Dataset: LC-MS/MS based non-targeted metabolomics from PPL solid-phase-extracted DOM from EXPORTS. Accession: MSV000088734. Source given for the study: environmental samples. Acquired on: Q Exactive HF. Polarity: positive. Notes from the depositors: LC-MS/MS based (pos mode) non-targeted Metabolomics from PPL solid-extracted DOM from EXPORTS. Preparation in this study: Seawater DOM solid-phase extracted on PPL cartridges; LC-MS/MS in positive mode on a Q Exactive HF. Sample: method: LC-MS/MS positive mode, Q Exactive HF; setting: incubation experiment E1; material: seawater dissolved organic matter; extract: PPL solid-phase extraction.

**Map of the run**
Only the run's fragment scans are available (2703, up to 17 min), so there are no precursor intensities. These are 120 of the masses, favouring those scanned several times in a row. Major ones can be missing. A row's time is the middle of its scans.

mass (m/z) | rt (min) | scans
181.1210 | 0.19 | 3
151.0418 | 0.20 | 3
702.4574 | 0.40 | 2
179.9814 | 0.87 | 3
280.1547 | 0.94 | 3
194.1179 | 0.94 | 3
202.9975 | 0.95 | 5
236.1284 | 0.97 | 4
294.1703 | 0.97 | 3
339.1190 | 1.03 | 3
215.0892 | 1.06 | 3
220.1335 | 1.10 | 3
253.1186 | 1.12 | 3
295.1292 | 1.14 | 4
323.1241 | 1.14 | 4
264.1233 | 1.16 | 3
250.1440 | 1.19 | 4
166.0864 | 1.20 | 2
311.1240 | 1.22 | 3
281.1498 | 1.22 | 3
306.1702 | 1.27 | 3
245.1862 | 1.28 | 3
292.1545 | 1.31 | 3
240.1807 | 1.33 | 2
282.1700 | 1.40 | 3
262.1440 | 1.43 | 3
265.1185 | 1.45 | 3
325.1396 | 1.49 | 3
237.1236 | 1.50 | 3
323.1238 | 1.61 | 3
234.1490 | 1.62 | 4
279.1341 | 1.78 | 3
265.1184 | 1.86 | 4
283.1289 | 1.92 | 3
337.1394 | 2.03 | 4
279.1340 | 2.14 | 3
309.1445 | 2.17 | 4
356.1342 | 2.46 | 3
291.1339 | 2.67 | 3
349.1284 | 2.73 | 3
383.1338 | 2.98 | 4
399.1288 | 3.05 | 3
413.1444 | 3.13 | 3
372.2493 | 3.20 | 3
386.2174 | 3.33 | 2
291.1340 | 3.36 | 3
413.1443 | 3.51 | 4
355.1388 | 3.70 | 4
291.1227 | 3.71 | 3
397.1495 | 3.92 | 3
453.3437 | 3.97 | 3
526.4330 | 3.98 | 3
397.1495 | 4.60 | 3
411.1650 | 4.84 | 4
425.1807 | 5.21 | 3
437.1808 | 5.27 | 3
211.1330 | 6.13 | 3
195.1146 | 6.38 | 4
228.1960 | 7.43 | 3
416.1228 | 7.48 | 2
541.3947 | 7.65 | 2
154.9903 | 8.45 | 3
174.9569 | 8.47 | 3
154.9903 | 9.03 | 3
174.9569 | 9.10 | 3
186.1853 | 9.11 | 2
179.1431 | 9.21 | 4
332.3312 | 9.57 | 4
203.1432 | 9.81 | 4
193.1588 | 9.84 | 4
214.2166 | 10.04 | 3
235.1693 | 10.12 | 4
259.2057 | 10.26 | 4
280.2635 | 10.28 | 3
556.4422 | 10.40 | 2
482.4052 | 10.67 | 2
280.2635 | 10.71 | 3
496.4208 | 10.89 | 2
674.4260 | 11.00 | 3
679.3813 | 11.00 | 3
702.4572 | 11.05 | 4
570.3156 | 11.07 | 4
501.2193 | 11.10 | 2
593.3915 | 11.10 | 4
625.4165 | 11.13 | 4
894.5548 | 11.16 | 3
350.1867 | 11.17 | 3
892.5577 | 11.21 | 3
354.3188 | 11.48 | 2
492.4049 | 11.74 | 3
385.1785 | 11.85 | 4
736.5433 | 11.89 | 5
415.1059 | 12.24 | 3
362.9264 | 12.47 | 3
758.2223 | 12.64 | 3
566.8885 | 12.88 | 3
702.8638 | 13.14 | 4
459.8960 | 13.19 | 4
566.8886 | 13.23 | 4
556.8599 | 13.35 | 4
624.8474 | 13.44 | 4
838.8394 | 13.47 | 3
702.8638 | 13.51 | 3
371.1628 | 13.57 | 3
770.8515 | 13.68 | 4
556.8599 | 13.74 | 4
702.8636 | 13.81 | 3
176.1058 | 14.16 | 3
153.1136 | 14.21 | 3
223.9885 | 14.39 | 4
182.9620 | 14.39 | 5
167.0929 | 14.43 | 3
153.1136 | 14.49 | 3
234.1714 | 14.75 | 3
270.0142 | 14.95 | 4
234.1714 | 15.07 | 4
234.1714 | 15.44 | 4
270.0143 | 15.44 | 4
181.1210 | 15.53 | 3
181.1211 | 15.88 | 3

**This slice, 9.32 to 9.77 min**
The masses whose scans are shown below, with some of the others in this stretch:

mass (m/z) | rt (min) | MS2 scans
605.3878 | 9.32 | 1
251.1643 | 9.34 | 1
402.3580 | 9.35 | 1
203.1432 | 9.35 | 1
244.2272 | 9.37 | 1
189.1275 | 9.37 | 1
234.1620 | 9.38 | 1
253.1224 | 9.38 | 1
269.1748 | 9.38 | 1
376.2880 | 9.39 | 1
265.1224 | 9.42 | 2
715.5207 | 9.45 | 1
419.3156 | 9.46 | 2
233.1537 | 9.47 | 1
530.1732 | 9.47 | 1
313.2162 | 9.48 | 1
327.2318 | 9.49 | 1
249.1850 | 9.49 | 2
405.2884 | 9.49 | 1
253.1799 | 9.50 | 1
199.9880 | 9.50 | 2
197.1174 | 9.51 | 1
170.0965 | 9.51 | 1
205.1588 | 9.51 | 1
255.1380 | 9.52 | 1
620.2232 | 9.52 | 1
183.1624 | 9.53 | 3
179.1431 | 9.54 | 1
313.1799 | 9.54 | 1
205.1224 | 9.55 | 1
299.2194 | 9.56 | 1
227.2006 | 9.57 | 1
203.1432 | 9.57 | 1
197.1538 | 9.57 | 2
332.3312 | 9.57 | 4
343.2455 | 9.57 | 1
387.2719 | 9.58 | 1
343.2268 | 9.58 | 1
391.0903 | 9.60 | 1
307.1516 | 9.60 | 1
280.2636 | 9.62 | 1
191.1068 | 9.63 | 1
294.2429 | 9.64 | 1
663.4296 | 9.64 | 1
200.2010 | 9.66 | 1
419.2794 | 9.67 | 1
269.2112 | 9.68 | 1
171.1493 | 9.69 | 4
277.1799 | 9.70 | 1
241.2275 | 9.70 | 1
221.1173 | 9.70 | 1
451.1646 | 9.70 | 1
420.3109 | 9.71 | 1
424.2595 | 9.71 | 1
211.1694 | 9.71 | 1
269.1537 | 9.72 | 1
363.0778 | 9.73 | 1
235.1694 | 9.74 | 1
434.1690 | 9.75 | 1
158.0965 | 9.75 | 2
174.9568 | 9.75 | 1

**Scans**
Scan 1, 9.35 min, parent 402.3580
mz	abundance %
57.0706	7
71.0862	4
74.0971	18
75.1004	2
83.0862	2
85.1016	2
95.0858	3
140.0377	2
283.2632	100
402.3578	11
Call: The ion is C23H48NO4+.
Chance of each structure for C23H48NO4 [M]+:
  2-hexadecanoyloxyethyl-bis(2-hydroxyethyl)-methylazanium, CCCCCCCCCCCCCCCC(=O)OCC[N+](C)(CCO)CCO: 0.37
  not listed: 0.63
Fragment ions:
  57.0706 C4H9+
  71.0862 C5H11+
  74.0971 C4H12N+
  283.2632 C18H35O2+ (loss of C5H13NO2)
  402.3578 C23H48NO4+ (precursor)

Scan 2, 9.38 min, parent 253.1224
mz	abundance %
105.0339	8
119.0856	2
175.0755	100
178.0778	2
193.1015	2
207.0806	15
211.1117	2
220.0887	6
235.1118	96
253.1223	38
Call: Likely formula C17H16O2 ([M+H]+, ion C17H17O2+).
Fragment ions:
  105.0339 C7H5O+ (loss of C10H12O)
  175.0755 C11H11O2+ (loss of C6H6)
  207.0806 C15H11O+ (loss of C2H6O)
  235.1118 C17H15O+ (loss of H2O)
  253.1223 C17H17O2+ (precursor)

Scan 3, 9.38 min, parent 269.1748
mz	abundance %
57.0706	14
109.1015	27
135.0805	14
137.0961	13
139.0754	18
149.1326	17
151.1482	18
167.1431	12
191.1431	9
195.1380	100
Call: Likely formula C15H24O4 ([M+H]+, ion C15H25O4+).
Fragment ions:
  57.0706 C4H9+
  109.1015 C8H13+ (loss of C7H12O4)
  135.0805 C9H11O+ (loss of C6H14O3)
  137.0961 C9H13O+ (loss of C6H12O3)
  139.0754 C8H11O2+ (loss of C7H14O2)
  149.1326 C11H17+ (loss of C4H8O4)
  151.1482 C11H19+ (loss of C4H6O4)
  167.1431 C11H19O+ (loss of C4H6O3)
  191.1431 C13H19O+ (loss of C2H6O3)
  195.1380 C12H19O2+ (loss of C3H6O2)

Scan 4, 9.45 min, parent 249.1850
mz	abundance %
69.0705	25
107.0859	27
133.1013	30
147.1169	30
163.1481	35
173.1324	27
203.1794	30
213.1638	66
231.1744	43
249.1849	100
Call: The ion is C16H25O2+.
Fragment ions:
  69.0705 C5H9+ (loss of C11H16O2)
  107.0859 C8H11+ (loss of C8H14O2)
  133.1013 C10H13+ (loss of C6H12O2)
  147.1169 C11H15+ (loss of C5H10O2)
  163.1481 C12H19+ (loss of C4H6O2)
  173.1324 C13H17+ (loss of C3H8O2)
  203.1794 C15H23+ (loss of CH2O2)
  213.1638 C16H21+ (loss of 2 H2O)
  231.1744 C16H23O+ (loss of H2O)
  249.1849 C16H25O2+ (precursor)

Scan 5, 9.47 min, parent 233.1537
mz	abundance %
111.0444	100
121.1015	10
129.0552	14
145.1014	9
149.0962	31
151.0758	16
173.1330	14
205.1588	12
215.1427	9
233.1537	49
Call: The ion is C15H21O2+.
Fragment ions:
  111.0444 C6H7O2+ (loss of C9H14)
  121.1015 C9H13+ (loss of C6H8O2)
  145.1014 C11H13+ (loss of C4H8O2)
  149.0962 C10H13O+ (loss of C5H8O)
  151.0758 C9H11O2+ (loss of C6H10)
  173.1330 C13H17+ (loss of C2H4O2)
  205.1588 C14H21O+ (loss of CO)
  215.1427 C15H19O+ (loss of H2O)
  233.1537 C15H21O2+ (precursor)

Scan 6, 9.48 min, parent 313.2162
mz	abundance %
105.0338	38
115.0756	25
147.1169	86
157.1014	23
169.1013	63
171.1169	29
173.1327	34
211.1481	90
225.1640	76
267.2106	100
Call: The ion is C21H29O2+. Class: Prenol lipids.
Fragment ions:
  105.0338 C7H5O+
  115.0756 C6H11O2+ (loss of C15H18)
  147.1169 C11H15+ (loss of C10H14O2)
  157.1014 C12H13+ (loss of C9H16O2)
  169.1013 C13H13+ (loss of C8H16O2)
  171.1169 C13H15+ (loss of C8H14O2)
  173.1327 C13H17+ (loss of C8H12O2)
  211.1481 C16H19+ (loss of C5H10O2)
  225.1640 C17H21+ (loss of C4H8O2)
  267.2106 C20H27+ (loss of CH2O2)

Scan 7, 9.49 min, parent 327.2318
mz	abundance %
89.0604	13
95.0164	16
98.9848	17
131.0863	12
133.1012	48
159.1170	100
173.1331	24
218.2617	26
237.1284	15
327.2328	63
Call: Likely formula C22H30O2 ([M+H]+, ion C22H31O2+). Class: Prenol lipids.
Chance of each structure for C22H30O2 [M+H]+:
  CC(C)c1ccc2c(c1)CCC1C(C)(C=CC(=O)O)CCCC21C: 0.32
  C=Cc1cc2c(cc1C(C)C)CCC1C(C)(C(=O)O)CCCC21C: 0.17
  not listed: 0.51
Fragment ions:
  131.0863 C10H11+ (loss of C12H20O2)
  133.1012 C10H13+ (loss of C12H18O2)
  159.1170 C12H15+ (loss of C10H16O2)
  173.1331 C13H17+ (loss of C9H14O2)
  327.2328 C22H31O2+ (precursor)

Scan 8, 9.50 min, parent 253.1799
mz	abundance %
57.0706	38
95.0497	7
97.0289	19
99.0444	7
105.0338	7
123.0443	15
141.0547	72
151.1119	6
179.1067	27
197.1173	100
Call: Likely formula C15H24O3 ([M+H]+, ion C15H25O3+).
Chance of each structure for C15H24O3 [M+H]+:
  5,7-ditert-butyl-8-oxabicyclo[3.2.1]octane-3,6-dione, CC(C)(C)C1C(=O)C2(C(C)(C)C)CC(=O)CC1O2: 0.09
  CC(C)(C)CC(=O)C=CC=CC(=O)OC(C)(C)C (in silico): 0.04
  not listed: 0.87
Fragment ions:
  57.0706 C4H9+ (loss of C11H16O3)
  95.0497 C6H7O+ (loss of C9H18O2)
  97.0289 C5H5O2+ (loss of C10H20O)
  99.0444 C5H7O2+ (loss of C10H18O)
  105.0338 C7H5O+
  123.0443 C7H7O2+ (loss of C8H18O)
  141.0547 C7H9O3+ (loss of C8H16)
  151.1119 C10H15O+ (loss of C5H10O2)
  179.1067 C11H15O2+ (loss of C4H10O)
  197.1173 C11H17O3+ (loss of C4H8)

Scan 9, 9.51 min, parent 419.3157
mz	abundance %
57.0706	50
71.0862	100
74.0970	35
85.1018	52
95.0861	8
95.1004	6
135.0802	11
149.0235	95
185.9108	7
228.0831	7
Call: Likely formula C26H42O4 ([M+H]+, ion C26H43O4+). Class: Benzene and substituted derivatives.
Fragment ions:
  57.0706 C4H9+
  71.0862 C5H11+
  85.1018 C6H13+
  95.0861 C7H11+
  135.0802 C9H11O+
  149.0235 C8H5O3+

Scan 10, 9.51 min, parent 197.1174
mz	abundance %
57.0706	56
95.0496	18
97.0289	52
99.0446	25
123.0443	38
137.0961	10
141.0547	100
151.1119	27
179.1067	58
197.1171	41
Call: The ion is C11H17O3+.
Fragment ions:
  57.0706 C4H9+ (loss of C7H8O3)
  95.0496 C6H7O+ (loss of C5H10O2)
  97.0289 C5H5O2+ (loss of C6H12O)
  99.0446 C5H7O2+ (loss of C6H10O)
  123.0443 C7H7O2+ (loss of C4H10O)
  137.0961 C9H13O+ (loss of C2H4O2)
  141.0547 C7H9O3+ (loss of C4H8)
  151.1119 C10H15O+ (loss of CH2O2)
  179.1067 C11H15O2+ (loss of H2O)
  197.1171 C11H17O3+ (precursor)

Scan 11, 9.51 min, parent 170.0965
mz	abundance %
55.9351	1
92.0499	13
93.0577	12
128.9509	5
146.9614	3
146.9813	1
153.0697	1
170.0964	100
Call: The ion is C12H12N+. Class: Benzene and substituted derivatives.
Fragment ions:
  92.0499 C6H6N+ (loss of C6H6)
  93.0577 C6H7N+•
  153.0697 C12H9+ (loss of NH3)
  170.0964 C12H12N+ (precursor)

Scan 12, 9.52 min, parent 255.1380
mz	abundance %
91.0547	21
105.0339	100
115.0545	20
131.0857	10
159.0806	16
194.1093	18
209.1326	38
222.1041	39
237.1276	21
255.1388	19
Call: The ion is C17H19O2+.
Fragment ions:
  91.0547 C7H7+ (loss of C10H12O2)
  105.0339 C7H5O+ (loss of C10H14O)
  115.0545 C9H7+ (loss of C8H12O2)
  131.0857 C10H11+ (loss of C7H8O2)
  159.0806 C11H11O+ (loss of C6H8O)
  194.1093 C15H14+•
  209.1326 C16H17+ (loss of CH2O2)
  222.1041 C16H14O+•
  237.1276 C17H17O+ (loss of H2O)
  255.1388 C17H19O2+ (precursor)

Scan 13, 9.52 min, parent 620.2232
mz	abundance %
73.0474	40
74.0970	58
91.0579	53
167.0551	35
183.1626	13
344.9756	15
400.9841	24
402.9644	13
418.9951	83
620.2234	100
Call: Fragments with one fitting formula: 74.0970 C4H12N+. Formula: undetermined. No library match.

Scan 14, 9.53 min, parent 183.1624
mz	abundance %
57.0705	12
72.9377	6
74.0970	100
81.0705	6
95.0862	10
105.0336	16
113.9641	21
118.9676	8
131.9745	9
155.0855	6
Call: Fragments with one fitting formula: 74.0970 C4H12N+. Formula: undetermined. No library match.

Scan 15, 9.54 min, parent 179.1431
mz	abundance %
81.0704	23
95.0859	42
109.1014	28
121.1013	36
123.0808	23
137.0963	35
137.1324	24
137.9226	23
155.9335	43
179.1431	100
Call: Likely formula C12H18O ([M+H]+, ion C12H19O+).
Fragment ions:
  81.0704 C6H9+ (loss of C6H10O)
  95.0859 C7H11+ (loss of C5H8O)
  109.1014 C8H13+ (loss of C4H6O)
  121.1013 C9H13+ (loss of C3H6O)
  123.0808 C8H11O+ (loss of C4H8)
  137.0963 C9H13O+ (loss of C3H6)
  137.1324 C10H17+ (loss of C2H2O)
  179.1431 C12H19O+ (precursor)

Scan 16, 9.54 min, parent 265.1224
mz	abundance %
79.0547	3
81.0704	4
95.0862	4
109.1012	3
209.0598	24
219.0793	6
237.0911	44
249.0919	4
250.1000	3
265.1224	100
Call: The ion is C18H17O2+.
Fragment ions:
  79.0547 C6H7+ (loss of C12H10O2)
  81.0704 C6H9+ (loss of C12H8O2)
  95.0862 C7H11+ (loss of C11H6O2)
  209.0598 C14H9O2+ (loss of C4H8)
  237.0911 C16H13O2+ (loss of C2H4)
  249.0919 C17H13O2+ (loss of CH4)
  265.1224 C18H17O2+ (precursor)

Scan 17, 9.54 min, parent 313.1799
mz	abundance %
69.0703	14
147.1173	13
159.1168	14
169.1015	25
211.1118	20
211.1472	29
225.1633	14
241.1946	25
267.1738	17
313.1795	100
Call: The ion is C20H25O3+.
Fragment ions:
  69.0703 C5H9+
  147.1173 C11H15+ (loss of C9H10O3)
  159.1168 C12H15+ (loss of C8H10O3)
  169.1015 C13H13+ (loss of C7H12O3)
  211.1118 C15H15O+ (loss of C5H10O2)
  313.1795 C20H25O3+ (precursor)

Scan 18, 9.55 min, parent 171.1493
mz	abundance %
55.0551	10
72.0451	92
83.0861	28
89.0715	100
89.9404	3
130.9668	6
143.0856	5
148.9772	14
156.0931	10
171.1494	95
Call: Likely formula C9H18N2O ([M+H]+, ion C9H19N2O+).
Chance of each structure for C9H18N2O [M+H]+:
  3-Cyclohexyl-1,1-dimethylurea, CN(C)C(=O)NC1CCCCC1: 0.14
  not listed: 0.86
Fragment ions:
  55.0551 C4H7+ (loss of C5H12N2O)
  72.0451 C3H6NO+ (loss of C6H13N)
  83.0861 C6H11+ (loss of C3H8N2O)
  89.0715 C3H9N2O+ (loss of C6H10)
  171.1494 C9H19N2O+ (precursor)

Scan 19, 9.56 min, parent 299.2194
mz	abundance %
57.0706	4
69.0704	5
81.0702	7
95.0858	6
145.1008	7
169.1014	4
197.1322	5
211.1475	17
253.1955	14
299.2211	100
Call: The ion is C15H32NaO4+. This ion alone may not settle the call.

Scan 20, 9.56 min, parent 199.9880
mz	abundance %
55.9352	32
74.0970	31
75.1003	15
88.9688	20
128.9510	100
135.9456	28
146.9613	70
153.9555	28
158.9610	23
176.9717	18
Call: Likely inorganic or metal-containing ion.

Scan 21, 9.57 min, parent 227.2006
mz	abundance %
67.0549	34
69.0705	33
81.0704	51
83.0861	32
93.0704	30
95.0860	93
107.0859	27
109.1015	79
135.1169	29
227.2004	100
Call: Likely formula C14H26O2 ([M+H]+, ion C14H27O2+).
Chance of each structure for C14H26O2 [M+H]+:
  oxacyclopentadecan-8-one, O=C1CCCCCCCOCCCCCC1: 0.06
  14-hydroxytetradec-9-en-2-one, CC(=O)CCCCCCC=CCCCCO: 0.05
  tetradeca-5,9-diene-1,14-diol, OCCCCC=CCCC=CCCCCO: 0.04
  not listed: 0.85
Fragment ions:
  67.0549 C5H7+ (loss of C9H20O2)
  69.0705 C5H9+ (loss of C9H18O2)
  81.0704 C6H9+ (loss of C8H18O2)
  83.0861 C6H11+ (loss of C8H16O2)
  93.0704 C7H9+
  95.0860 C7H11+ (loss of C7H16O2)
  107.0859 C8H11+
  109.1015 C8H13+ (loss of C6H14O2)
  227.2004 C14H27O2+ (precursor)

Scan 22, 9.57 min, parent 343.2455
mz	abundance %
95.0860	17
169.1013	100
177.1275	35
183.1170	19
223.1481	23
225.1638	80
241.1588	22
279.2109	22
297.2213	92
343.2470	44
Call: The ion is C17H36NaO5+. This ion alone may not settle the call.

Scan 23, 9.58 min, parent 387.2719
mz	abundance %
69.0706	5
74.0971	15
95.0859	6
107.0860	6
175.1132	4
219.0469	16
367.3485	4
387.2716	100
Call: Fragments with one fitting formula: 107.0860 C8H11+, 95.0859 C7H11+, 74.0971 C4H12N+. Formula: undetermined. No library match.

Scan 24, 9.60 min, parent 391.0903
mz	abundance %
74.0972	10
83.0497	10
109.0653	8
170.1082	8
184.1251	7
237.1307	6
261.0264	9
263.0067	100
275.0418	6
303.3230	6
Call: Likely formula C20H23BrO3 ([M+H]+, ion C20H24BrO3+).
Fragment ions:
  83.0497 C5H7O+
  109.0653 C7H9O+
  263.0067 C13H12BrO+ (loss of C7H12O2)

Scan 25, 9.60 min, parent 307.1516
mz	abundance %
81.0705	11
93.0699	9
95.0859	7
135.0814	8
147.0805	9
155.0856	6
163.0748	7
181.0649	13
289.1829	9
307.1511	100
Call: Best ion formula, uncertain: C15H24NaO5+.
Fragment ions:
  81.0705 C6H9+
  93.0699 C7H9+
  95.0859 C7H11+
  135.0814 C9H11O+ (loss of C6H13NaO4)
  147.0805 C10H11O+
  155.0856 C12H11+
  307.1511 C15H24NaO5+ (precursor)

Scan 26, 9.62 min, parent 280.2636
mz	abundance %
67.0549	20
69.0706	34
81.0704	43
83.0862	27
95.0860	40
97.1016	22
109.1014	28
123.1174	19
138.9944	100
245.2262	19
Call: The ion is C18H34NO+.
Fragment ions:
  67.0549 C5H7+
  69.0706 C5H9+
  81.0704 C6H9+ (loss of C12H25NO)
  83.0862 C6H11+ (loss of C12H23NO)
  95.0860 C7H11+ (loss of C11H23NO)
  97.1016 C7H13+ (loss of C11H21NO)
  109.1014 C8H13+ (loss of C10H21NO)
  123.1174 C9H15+ (loss of C9H19NO)
  245.2262 C18H29+ (loss of H2O + NH3)

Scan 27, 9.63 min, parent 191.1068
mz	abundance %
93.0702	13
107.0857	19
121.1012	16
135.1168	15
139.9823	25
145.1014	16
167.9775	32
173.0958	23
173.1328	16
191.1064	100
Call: The ion is C12H15O2+.
Fragment ions:
  93.0702 C7H9+ (loss of C5H6O2)
  107.0857 C8H11+ (loss of C4H4O2)
  121.1012 C9H13+ (loss of C3H2O2)
  135.1168 C10H15+ (loss of C2O2)
  145.1014 C11H13+ (loss of CH2O2)
  173.0958 C12H13O+ (loss of H2O)
  191.1064 C12H15O2+ (precursor)

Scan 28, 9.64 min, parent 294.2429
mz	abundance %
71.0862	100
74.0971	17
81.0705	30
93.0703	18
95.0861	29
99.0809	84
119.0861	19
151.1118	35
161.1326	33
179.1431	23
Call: The ion is C18H32NO2+.
Fragment ions:
  71.0862 C5H11+
  74.0971 C4H12N+
  81.0705 C6H9+
  93.0703 C7H9+
  95.0861 C7H11+ (loss of C11H21NO2)
  99.0809 C6H11O+ (loss of C12H21NO)
  119.0861 C9H11+ (loss of C9H21NO2)
  151.1118 C10H15O+ (loss of C8H17NO)
  161.1326 C12H17+ (loss of C6H15NO2)
  179.1431 C12H19O+ (loss of C6H13NO)

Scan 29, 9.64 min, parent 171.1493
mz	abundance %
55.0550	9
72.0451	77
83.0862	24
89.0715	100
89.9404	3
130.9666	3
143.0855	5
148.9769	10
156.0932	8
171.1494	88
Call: Likely formula C9H18N2O ([M+H]+, ion C9H19N2O+).
Chance of each structure for C9H18N2O [M+H]+:
  3-Cyclohexyl-1,1-dimethylurea, CN(C)C(=O)NC1CCCCC1: 0.14
  not listed: 0.86
Fragment ions:
  55.0550 C4H7+ (loss of C5H12N2O)
  72.0451 C3H6NO+ (loss of C6H13N)
  83.0862 C6H11+ (loss of C3H8N2O)
  89.0715 C3H9N2O+ (loss of C6H10)
  171.1494 C9H19N2O+ (precursor)

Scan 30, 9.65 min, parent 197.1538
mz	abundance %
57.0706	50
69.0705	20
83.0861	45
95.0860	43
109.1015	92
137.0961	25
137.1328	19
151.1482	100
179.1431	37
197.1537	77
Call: Likely formula C12H20O2 ([M+H]+, ion C12H21O2+).
Fragment ions:
  57.0706 C4H9+ (loss of C8H12O2)
  69.0705 C5H9+ (loss of C7H12O2)
  83.0861 C6H11+ (loss of C6H10O2)
  95.0860 C7H11+ (loss of C5H10O2)
  109.1015 C8H13+ (loss of C4H8O2)
  137.0961 C9H13O+ (loss of C3H8O)
  137.1328 C10H17+ (loss of C2H4O2)
  151.1482 C11H19+ (loss of CH2O2)
  179.1431 C12H19O+ (loss of H2O)
  197.1537 C12H21O2+ (precursor)

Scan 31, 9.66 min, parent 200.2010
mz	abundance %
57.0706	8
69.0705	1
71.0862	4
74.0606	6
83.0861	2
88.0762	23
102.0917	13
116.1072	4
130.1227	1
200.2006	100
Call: Likely Dodecanamide, CCCCCCCCCCCC(N)=O or a close isomer (C12H25NO, [M+H]+). Class: Fatty Acyls.
Fragment ions:
  57.0706 C4H9+ (loss of C8H17NO)
  69.0705 C5H9+ (loss of C7H17NO)
  71.0862 C5H11+ (loss of C7H15NO)
  74.0606 C3H8NO+ (loss of C9H18)
  83.0861 C6H11+ (loss of C6H15NO)
  88.0762 C4H10NO+ (loss of C8H16)
  102.0917 C5H12NO+ (loss of C7H14)
  116.1072 C6H14NO+ (loss of C6H12)
  130.1227 C7H16NO+ (loss of C5H10)
  200.2006 C12H26NO+ (precursor)

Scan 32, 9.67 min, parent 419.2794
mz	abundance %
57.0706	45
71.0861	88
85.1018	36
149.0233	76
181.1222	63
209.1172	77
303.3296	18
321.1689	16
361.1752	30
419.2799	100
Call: Likely smenopyrone, CCc1oc(C(C)C(O)C(C)C2=C(C)C(=O)C(C)C(C(C)CC)O2)c(C)c(=O)c1C or a close isomer (C25H38O5, [M+H]+).
Chance of each structure for C25H38O5 [M+H]+:
  smenopyrone, CCc1oc(C(C)C(O)C(C)C2=C(C)C(=O)C(C)C(C(C)CC)O2)c(C)c(=O)c1C: 0.46
  not listed: 0.54
Fragment ions:
  57.0706 C4H9+
  71.0861 C5H11+
  85.1018 C6H13+
  149.0233 C8H5O3+
  181.1222 C11H17O2+
  209.1172 C12H17O3+
  419.2799 C25H39O5+ (precursor)

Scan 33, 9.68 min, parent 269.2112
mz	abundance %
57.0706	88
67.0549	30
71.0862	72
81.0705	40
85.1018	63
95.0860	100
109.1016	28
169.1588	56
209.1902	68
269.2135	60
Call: The ion is C16H29O3+.
Fragment ions:
  57.0706 C4H9+
  67.0549 C5H7+
  71.0862 C5H11+ (loss of C11H18O3)
  81.0705 C6H9+ (loss of C10H20O3)
  85.1018 C6H13+ (loss of C10H16O3)
  95.0860 C7H11+ (loss of C9H18O3)
  109.1016 C8H13+ (loss of C8H16O3)
  169.1588 C11H21O+ (loss of C5H8O2)
  209.1902 C14H25O+ (loss of C2H4O2)
  269.2135 C16H29O3+ (precursor)

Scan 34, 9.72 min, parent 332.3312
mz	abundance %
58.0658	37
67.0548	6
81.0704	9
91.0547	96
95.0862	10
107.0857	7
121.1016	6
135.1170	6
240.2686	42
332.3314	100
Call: [M]+ of C23H42N: Benzyl-dimethyl-tetradecylammonium, CCCCCCCCCCCCCC[N+](C)(C)Cc1ccccc1, or an isomer much like it. Class: Benzene and substituted derivatives.
Fragment ions:
  58.0658 C3H8N+
  67.0548 C5H7+
  81.0704 C6H9+
  91.0547 C7H7+
  95.0862 C7H11+
  107.0857 C8H11+
  121.1016 C9H13+
  135.1170 C10H15+ (loss of C13H27N)
  240.2686 C16H34N+ (loss of C7H8)
  332.3314 C23H42N+ (precursor)

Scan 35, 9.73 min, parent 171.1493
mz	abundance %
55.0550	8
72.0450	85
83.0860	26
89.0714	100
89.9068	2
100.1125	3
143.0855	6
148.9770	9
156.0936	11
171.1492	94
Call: Likely formula C9H18N2O ([M+H]+, ion C9H19N2O+).
Chance of each structure for C9H18N2O [M+H]+:
  3-Cyclohexyl-1,1-dimethylurea, CN(C)C(=O)NC1CCCCC1: 0.14
  not listed: 0.86
Fragment ions:
  55.0550 C4H7+ (loss of C5H12N2O)
  72.0450 C3H6NO+ (loss of C6H13N)
  83.0860 C6H11+ (loss of C3H8N2O)
  89.0714 C3H9N2O+ (loss of C6H10)
  171.1492 C9H19N2O+ (precursor)

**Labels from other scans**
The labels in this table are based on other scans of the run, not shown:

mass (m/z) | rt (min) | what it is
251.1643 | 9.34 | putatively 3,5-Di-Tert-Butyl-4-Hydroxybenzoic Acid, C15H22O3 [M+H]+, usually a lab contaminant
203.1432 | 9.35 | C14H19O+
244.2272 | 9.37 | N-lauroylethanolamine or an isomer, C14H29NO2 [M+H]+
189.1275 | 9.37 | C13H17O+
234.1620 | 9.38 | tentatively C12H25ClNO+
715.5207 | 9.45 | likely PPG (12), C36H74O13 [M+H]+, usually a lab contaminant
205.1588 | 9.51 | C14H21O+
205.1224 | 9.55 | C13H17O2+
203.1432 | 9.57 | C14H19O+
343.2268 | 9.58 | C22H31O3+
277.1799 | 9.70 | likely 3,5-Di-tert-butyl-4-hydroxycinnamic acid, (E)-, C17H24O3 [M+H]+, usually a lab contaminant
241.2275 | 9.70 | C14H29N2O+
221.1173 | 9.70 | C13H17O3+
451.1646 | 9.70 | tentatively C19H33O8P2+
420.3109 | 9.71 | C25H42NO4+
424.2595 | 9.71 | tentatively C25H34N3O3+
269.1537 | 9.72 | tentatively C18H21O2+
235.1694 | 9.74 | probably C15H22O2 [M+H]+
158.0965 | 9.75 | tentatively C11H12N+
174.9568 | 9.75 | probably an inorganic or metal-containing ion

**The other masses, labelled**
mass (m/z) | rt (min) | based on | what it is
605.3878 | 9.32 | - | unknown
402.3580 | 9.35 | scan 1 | C23H48NO4+
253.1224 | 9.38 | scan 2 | probably C17H16O2 [M+H]+
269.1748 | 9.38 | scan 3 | probably C15H24O4 [M+H]+
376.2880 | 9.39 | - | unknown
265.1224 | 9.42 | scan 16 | C18H17O2+
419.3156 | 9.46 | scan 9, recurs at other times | probably C26H42O4 [M+H]+ (perhaps background, or a peak's tail)
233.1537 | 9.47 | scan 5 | C15H21O2+
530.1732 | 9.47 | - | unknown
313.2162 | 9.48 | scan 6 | C21H29O2+
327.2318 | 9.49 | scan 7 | probably C22H30O2 [M+H]+
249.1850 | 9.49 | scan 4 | C16H25O2+
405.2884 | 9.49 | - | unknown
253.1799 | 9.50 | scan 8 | probably C15H24O3 [M+H]+
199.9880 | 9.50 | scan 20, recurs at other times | probably an inorganic or metal-containing ion (perhaps background, or a peak's tail)
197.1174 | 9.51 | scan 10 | C11H17O3+
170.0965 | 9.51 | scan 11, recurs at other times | C12H12N+ (perhaps background, or a peak's tail)
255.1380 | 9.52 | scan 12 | C17H19O2+
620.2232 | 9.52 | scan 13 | unknown
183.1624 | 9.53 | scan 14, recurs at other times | unknown (perhaps background, or a peak's tail)
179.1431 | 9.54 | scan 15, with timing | probably [M+H-H2O]+ of the molecule that gives 197.1538 (C12H20O2)
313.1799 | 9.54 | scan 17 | C20H25O3+
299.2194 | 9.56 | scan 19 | probably C15H32NaO4+
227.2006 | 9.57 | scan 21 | probably C14H26O2 [M+H]+
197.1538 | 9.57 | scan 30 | probably C12H20O2 [M+H]+
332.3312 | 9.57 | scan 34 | Benzyl-dimethyl-tetradecylammonium or an isomer, C23H42N [M]+, usually a lab contaminant
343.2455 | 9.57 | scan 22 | probably C17H36NaO5+
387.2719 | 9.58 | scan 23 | unknown
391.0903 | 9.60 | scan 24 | probably C20H23BrO3 [M+H]+
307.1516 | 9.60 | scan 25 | tentatively C15H24NaO5+
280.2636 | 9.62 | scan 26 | C18H34NO+
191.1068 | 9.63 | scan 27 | C12H15O2+
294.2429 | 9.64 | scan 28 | C18H32NO2+
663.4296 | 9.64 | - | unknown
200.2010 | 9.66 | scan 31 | likely Dodecanamide or an isomer, C12H25NO [M+H]+, usually a lab contaminant
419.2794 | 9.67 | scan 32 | likely smenopyrone or an isomer, C25H38O5 [M+H]+
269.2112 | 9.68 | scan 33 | C16H29O3+
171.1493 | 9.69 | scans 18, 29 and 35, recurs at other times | probably C9H18N2O [M+H]+ (perhaps background, or a peak's tail)
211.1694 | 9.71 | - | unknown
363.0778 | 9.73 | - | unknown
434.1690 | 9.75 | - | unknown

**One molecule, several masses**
- At 9.57 min, 2 masses probably come from one molecule, C12H20O2: 197.1538 [M+H]+ and 179.1431 [M+H-H2O]+.